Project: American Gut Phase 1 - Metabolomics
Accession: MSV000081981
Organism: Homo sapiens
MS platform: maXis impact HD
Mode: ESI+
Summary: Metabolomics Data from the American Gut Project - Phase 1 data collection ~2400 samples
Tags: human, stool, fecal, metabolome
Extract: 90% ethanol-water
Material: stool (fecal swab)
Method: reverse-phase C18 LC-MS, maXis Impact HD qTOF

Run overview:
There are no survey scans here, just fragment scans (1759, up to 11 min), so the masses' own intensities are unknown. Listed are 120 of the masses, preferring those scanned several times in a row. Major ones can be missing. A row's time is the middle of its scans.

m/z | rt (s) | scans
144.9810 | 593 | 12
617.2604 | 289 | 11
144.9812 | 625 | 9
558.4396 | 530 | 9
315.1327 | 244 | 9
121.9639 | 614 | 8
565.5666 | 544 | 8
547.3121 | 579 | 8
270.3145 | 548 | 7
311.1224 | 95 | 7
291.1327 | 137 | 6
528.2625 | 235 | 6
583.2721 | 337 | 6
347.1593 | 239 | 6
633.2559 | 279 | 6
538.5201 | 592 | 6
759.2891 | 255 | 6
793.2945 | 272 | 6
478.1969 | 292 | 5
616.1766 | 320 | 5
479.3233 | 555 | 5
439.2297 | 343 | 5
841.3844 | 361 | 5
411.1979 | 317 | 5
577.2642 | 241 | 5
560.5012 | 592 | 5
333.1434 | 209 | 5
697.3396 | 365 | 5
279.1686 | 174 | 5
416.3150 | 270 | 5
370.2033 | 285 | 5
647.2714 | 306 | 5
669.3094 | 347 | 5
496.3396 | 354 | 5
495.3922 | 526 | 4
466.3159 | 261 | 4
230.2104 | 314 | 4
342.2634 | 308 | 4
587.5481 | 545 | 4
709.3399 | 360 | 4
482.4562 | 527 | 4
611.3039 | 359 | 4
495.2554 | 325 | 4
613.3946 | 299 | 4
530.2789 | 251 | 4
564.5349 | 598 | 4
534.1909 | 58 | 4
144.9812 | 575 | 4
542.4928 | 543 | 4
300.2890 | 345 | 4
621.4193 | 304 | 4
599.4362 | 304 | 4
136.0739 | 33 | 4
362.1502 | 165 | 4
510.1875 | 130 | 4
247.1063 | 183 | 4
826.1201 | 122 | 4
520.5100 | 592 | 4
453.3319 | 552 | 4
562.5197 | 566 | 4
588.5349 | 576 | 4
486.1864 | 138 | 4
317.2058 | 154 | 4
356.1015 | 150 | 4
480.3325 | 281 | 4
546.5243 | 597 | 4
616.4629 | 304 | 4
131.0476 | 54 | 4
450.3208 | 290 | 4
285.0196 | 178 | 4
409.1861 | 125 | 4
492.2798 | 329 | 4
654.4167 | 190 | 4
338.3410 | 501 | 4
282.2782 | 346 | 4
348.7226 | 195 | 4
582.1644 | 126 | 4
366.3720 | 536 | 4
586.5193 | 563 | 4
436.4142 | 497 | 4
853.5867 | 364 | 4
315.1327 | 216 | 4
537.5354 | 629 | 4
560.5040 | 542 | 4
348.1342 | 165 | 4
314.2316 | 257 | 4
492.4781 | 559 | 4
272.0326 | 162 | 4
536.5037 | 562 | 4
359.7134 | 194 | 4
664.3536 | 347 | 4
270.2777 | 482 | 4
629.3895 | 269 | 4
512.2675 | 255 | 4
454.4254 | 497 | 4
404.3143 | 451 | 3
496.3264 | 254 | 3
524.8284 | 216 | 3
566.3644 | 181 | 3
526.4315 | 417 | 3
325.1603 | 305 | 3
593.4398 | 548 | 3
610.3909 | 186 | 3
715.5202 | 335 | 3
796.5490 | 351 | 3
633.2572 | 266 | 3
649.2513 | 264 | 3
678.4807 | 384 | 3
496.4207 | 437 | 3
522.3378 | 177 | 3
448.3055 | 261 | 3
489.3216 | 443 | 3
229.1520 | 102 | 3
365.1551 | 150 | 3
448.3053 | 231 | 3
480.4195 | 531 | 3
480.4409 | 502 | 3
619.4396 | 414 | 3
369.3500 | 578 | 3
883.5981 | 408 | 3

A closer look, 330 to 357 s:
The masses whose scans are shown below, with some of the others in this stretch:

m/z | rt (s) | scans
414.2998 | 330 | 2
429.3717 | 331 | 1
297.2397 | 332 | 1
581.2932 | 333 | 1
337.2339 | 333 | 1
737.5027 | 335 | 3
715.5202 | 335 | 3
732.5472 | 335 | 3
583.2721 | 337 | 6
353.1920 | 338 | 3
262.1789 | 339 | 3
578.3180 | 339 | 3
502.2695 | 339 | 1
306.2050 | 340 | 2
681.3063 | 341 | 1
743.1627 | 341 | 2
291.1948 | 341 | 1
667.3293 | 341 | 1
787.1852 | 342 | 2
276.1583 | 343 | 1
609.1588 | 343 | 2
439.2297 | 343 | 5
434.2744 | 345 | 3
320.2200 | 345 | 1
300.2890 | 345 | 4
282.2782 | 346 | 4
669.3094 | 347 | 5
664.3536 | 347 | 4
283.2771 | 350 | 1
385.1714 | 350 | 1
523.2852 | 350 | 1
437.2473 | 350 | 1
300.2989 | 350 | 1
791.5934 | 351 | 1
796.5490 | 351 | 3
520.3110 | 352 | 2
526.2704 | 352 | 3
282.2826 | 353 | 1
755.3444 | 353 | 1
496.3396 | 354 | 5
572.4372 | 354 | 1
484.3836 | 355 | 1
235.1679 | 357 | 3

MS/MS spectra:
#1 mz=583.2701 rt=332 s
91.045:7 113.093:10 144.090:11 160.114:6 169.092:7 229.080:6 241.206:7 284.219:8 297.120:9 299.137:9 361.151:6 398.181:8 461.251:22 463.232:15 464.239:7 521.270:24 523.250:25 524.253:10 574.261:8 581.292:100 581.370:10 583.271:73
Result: Ion formula probably C27H44NaO12+. A better scan would help confirm this.

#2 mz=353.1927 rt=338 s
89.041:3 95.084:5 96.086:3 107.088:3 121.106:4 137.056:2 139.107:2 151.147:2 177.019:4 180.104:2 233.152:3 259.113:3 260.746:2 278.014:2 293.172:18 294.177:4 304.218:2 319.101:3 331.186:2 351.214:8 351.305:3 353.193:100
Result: Ion formula probably C17H30NaO6+.

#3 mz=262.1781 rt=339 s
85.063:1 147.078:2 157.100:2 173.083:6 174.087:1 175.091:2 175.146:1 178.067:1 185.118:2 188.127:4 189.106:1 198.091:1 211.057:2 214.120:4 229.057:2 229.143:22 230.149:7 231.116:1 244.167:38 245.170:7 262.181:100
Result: Ion formula probably C16H24NO2+. A better scan would help confirm this. (p = 0.89).
Annotated peaks:
- 262.181 C16H24NO2+ precursor
- 244.167 C16H22NO+
- 214.120 C14H16NO+
- 157.100 C12H13+

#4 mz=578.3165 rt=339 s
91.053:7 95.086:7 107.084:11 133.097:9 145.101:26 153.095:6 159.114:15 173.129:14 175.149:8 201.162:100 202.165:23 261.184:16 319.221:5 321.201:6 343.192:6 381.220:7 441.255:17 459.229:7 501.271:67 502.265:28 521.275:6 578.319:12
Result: Ion formula probably C27H48NO12+. (p = 0.67).
Annotated peaks:
- 578.319 C27H48NO12+ precursor
- 502.265 C24H40NO10+
- 501.271 C25H41O10+
- 343.192 C14H31O9+
- 321.201 C19H29O4+
- 261.184 C17H25O2+
- 201.162 C15H21+
- 175.149 C13H19+
- 145.101 C11H13+
- 107.084 C8H11+
- 95.086 C7H11+
- 91.053 C7H7+

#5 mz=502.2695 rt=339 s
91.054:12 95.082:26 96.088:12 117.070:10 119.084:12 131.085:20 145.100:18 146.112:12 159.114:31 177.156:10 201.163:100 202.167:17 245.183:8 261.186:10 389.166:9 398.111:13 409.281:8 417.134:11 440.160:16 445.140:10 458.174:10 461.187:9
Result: Ion formula probably C30H36N3O4+. (p = 0.58).
Ranked candidates for C30H35N3O4 [M+H]+:
- 29% COC(=N)Cc1ncc(-c2cc3c(OCC4CCCC(c5ccc(C)cc5C)C4)cc(OC)cc3o2)[nH]1
- 71% not listed
Annotated peaks:
- 389.166 C27H21N2O+
- 261.186 C17H25O2+
- 245.183 C12H25N2O3+
- 201.163 C15H21+
- 145.100 C11H13+
- 131.085 C10H11+
- 119.084 C9H11+
- 117.070 C9H9+
- 91.054 C7H7+

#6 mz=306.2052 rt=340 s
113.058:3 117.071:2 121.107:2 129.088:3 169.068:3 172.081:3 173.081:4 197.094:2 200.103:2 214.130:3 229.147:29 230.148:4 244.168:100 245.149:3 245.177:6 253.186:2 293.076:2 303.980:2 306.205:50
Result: Ion C18H28NO3+, likely [M+H]+ of C18H27NO3; structure open. (p = 0.79).
Annotated peaks:
- 306.205 C18H28NO3+ precursor
- 244.168 C16H22NO+

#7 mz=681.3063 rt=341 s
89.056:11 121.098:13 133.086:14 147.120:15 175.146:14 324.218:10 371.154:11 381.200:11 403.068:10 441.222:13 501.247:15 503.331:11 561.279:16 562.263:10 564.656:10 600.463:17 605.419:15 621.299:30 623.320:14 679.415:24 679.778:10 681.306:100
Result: Ion formula probably C32H50NaO14+. A better scan would help confirm this.

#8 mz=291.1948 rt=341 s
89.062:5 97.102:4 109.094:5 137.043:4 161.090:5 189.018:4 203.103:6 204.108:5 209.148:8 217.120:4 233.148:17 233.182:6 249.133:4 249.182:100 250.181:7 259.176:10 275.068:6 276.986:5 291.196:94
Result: Ion C18H27O3+, likely [M+H]+ of C18H26O3; structure open. A better scan would help confirm this. (p = 0.76).
Annotated peaks:
- 291.196 C18H27O3+ precursor
- 249.182 C16H25O2+
- 97.102 C7H13+

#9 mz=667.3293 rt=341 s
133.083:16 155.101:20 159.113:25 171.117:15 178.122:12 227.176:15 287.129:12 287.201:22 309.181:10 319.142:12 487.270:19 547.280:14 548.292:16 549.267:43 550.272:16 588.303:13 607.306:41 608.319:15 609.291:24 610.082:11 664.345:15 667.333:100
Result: Ion formula probably C32H52NaO13+. A better scan would help confirm this. (p = 0.81).
Annotated peaks:
- 667.333 C32H52NaO13+ precursor
- 607.306 C30H48NaO11+
- 547.280 C28H44NaO9+
- 487.270 C21H43O12+
- 287.201 C19H27O2+
- 287.129 C10H23O9+
- 171.117 C13H15+

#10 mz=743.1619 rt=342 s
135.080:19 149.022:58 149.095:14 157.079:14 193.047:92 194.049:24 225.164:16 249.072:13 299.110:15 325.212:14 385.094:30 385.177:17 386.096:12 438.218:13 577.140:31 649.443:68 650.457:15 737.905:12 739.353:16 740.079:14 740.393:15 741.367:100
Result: Ion formula probably C38H31O16+. A better scan would help confirm this. Some main peaks are unassigned, so the spectrum may be mixed.

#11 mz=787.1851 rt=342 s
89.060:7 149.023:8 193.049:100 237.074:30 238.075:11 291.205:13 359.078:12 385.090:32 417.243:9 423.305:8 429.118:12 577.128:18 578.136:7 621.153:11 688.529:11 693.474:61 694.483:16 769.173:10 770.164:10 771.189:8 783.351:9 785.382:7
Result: Ion formula probably C40H35O17+. (p = 0.57).
Annotated peaks:
- 769.173 C40H33O16+
- 385.090 C20H17O8+
- 359.078 C11H19O13+
- 237.074 C12H13O5+
- 193.049 C10H9O4+
- 149.023 C8H5O3+
- 89.060 C4H9O2+

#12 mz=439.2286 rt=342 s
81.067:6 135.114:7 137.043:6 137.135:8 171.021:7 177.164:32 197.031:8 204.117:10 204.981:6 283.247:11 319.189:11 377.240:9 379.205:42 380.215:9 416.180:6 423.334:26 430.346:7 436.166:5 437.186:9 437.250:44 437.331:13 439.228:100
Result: Ion formula probably C21H36NaO8+. A better scan would help confirm this.

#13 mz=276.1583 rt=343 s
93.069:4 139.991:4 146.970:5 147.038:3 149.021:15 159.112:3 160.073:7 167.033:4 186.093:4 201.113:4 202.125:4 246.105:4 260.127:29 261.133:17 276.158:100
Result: The ion is C16H22NO3+. A better scan would help confirm this. (p = 0.93).
Annotated peaks:
- 276.158 C16H22NO3+ precursor
- 260.127 C15H18NO3+
- 93.069 C7H9+

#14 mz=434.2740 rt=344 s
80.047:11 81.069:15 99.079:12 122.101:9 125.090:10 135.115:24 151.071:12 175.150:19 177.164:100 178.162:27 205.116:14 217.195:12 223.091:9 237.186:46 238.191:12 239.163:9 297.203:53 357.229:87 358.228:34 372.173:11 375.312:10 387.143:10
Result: Ion formula probably C21H40NO8+. (p = 0.59).
Annotated peaks:
- 297.203 C17H29O4+
- 239.163 C14H23O3+
- 237.186 C15H25O2+
- 217.195 C16H25+
- 177.164 C13H21+
- 135.115 C10H15+
- 99.079 C6H11O+
- 81.069 C6H9+

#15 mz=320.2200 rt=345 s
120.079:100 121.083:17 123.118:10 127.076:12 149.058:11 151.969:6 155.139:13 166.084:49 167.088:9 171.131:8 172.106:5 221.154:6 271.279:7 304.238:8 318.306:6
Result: Ranked ion formulas (unconfirmed): C19H30NO3+ 0.64. If right, neutral C19H29NO3, [M+H]+. If C19H30NO3+: fragments: 221.154 C14H21O2+, 166.084 C9H12NO2+, 149.058 C9H9O2+, 123.118 C9H15+, 120.079 C8H10N+. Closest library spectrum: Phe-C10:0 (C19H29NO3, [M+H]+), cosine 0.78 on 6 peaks; too weak to name it.

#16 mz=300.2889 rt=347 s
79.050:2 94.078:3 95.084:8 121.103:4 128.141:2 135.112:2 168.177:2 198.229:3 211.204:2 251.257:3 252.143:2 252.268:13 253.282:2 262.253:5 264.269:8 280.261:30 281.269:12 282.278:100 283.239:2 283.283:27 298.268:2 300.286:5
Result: Level 3: C18H37NO2 | [M+H]+ | SPB 18:1;O2 or isomer. (sphingoid base).
Annotated peaks:
- 300.286 C18H38NO2+ precursor
- 282.278 C18H36NO+
- 264.269 C18H34N+
- 252.268 C17H34N+
- 211.204 C14H27O+
- 95.084 C7H11+

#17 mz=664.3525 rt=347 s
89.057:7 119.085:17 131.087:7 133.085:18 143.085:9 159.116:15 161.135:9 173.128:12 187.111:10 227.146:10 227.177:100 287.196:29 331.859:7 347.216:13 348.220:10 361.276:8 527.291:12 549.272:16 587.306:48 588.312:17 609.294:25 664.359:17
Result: Ion formula probably C31H54NO14+. This ion alone may not settle the call. (p = 0.81).
Annotated peaks:
- 587.306 C29H47O12+
- 347.216 C21H31O4+
- 287.196 C19H27O2+
- 227.177 C17H23+
- 187.111 C13H15O+
- 159.116 C12H15+
- 143.085 C11H11+
- 133.085 C6H13O3+
- 119.085 C9H11+

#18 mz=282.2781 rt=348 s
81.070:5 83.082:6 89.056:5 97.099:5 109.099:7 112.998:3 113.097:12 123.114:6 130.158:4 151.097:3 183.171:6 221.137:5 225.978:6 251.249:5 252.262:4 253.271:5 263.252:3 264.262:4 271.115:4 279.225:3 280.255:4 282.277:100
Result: Ion C18H36NO+, likely [M+H]+ of C18H35NO; structure open.

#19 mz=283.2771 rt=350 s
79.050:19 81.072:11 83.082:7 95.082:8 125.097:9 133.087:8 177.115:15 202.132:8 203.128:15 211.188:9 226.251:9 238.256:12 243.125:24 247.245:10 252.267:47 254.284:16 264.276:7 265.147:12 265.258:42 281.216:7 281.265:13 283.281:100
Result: Losses from the precursor: CH3NO to 238.256. Fragments with one fitting formula: 125.097 C8H13O+.

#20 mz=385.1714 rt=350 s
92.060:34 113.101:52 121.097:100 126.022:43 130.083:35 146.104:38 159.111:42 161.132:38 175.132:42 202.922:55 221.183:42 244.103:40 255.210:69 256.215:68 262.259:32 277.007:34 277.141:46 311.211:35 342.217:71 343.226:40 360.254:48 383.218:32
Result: Ion formula probably C21H25N2O5+. A better scan would help confirm this.

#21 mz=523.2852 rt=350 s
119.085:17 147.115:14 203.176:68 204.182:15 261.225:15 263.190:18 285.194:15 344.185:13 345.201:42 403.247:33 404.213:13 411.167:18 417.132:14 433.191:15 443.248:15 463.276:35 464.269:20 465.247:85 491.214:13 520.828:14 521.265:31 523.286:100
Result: Ion formula probably C26H44NaO9+. A better scan would help confirm this.

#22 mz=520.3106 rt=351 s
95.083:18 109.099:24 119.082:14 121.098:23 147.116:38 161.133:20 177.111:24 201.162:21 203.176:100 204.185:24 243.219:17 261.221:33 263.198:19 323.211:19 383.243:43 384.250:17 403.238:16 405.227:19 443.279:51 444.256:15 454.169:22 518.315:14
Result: The ion is C25H46NO10+. A better scan would help confirm this. (p = 0.94).
Annotated peaks:
- 444.256 C22H38NO8+
- 443.279 C20H43O10+
- 405.227 C23H33O6+
- 384.250 C24H34NO3+
- 383.243 C21H35O6+
- 263.198 C17H27O2+
- 261.221 C18H29O+
- 203.176 C15H23+
- 201.162 C15H21+
- 177.111 C8H17O4+
- 161.133 C12H17+
- 147.116 C11H15+

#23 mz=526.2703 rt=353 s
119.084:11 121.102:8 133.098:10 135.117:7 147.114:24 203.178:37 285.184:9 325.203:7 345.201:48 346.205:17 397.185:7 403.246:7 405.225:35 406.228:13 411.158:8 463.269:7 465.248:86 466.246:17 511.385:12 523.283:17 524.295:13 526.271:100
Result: Losses from the precursor: C2H4O2 to 466.246. Fragments with one fitting formula: 135.117 C10H15+, 121.102 C9H13+.

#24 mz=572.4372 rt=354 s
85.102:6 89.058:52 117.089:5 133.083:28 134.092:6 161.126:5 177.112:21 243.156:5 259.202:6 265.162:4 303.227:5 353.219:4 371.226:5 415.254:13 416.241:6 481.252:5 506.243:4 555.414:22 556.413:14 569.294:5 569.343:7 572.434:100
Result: Ion formula probably C28H62NO10+. A better scan would help confirm this. (p = 0.82).
Ranked candidates for C28H58O10 [M+NH4]+:
- 13% CCCCCCCCCCOCCOCCOCCOCCOCCOCCOCCOCCOCCO
- 87% not listed
Annotated peaks:
- 572.434 C28H62NO10+ precursor
- 415.254 C18H39O10+
- 371.226 C16H35O9+
- 265.162 C12H25O6+
- 259.202 C18H27O+
- 243.156 C13H23O4+
- 177.112 C8H17O4+
- 117.089 C6H13O2+
- 89.058 C4H9O2+
- 85.102 C6H13+

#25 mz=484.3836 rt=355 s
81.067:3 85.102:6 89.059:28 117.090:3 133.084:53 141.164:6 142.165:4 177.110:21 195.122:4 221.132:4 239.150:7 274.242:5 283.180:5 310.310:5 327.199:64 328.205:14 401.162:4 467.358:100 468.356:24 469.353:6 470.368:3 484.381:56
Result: Tentatively CCCCCCCCCCOCCOCCOCCOCCOCCOCCOCCO or a related isomer (C24H50O8, [M+NH4]+). (p = 0.56). Class: Organooxygen compounds.
Annotated peaks:
- 484.381 C24H54NO8+ precursor
- 467.358 C24H51O8+
- 327.199 C14H31O8+
- 177.110 C8H17O4+
- 141.164 C10H21+
- 133.084 C6H13O3+
- 89.059 C4H9O2+
- 85.102 C6H13+

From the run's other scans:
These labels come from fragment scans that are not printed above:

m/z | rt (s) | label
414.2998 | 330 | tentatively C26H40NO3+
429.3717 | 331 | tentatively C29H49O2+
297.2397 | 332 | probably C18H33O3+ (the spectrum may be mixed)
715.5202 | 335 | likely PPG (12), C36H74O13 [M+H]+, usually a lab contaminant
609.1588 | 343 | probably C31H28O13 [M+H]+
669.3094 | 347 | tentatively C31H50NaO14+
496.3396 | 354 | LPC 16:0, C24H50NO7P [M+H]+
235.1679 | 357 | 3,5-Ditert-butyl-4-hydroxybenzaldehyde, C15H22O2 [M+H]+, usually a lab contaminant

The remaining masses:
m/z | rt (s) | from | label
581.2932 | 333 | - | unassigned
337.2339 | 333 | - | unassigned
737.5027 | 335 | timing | probably [M+Na]+ of the molecule that gives 715.5202 (likely PPG (12)), usually a lab contaminant
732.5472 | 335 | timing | probably [M+NH4]+ of the molecule that gives 715.5202 (likely PPG (12)), usually a lab contaminant
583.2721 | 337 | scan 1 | tentatively C27H44NaO12+
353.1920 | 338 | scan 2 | tentatively C17H30NaO6+
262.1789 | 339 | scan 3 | tentatively C16H24NO2+
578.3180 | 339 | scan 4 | tentatively C27H48NO12+
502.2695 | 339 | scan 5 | tentatively C30H36N3O4+
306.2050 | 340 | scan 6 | probably C18H27NO3 [M+H]+
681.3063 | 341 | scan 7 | tentatively C32H50NaO14+
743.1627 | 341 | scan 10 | tentatively C38H31O16+ (the spectrum may be mixed)
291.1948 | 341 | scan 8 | probably C18H26O3 [M+H]+
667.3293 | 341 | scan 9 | tentatively C32H52NaO13+
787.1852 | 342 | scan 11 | tentatively C40H35O17+
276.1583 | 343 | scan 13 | probably C16H22NO3+
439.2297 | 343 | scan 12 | tentatively C21H36NaO8+
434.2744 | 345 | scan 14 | tentatively C21H40NO8+
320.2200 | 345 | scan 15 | unassigned
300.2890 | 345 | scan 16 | tentatively SPB 18:1;O2 or an isomer, C18H37NO2 [M+H]+
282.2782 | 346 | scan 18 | probably C18H35NO [M+H]+
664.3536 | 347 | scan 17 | tentatively C31H54NO14+
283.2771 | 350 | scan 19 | unassigned
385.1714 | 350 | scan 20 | tentatively C21H25N2O5+
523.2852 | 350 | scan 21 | tentatively C26H44NaO9+
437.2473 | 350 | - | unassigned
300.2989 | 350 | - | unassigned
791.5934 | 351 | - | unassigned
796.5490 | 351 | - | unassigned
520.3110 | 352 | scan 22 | probably C25H46NO10+
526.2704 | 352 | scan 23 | unassigned
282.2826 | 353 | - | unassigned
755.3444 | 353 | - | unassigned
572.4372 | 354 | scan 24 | tentatively C28H62NO10+
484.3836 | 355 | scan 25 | tentatively CCCCCCCCCCOCCOCCOCCOCCOCCOCCOCCO or an isomer, C24H50O8 [M+NH4]+, usually a lab contaminant

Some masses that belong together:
- At 335 s, 3 masses probably come from one molecule, likely PPG (12) (C36H74O13), usually a lab contaminant: 715.5202 [M+H]+, 737.5027 [M+Na]+ and 732.5472 [M+NH4]+.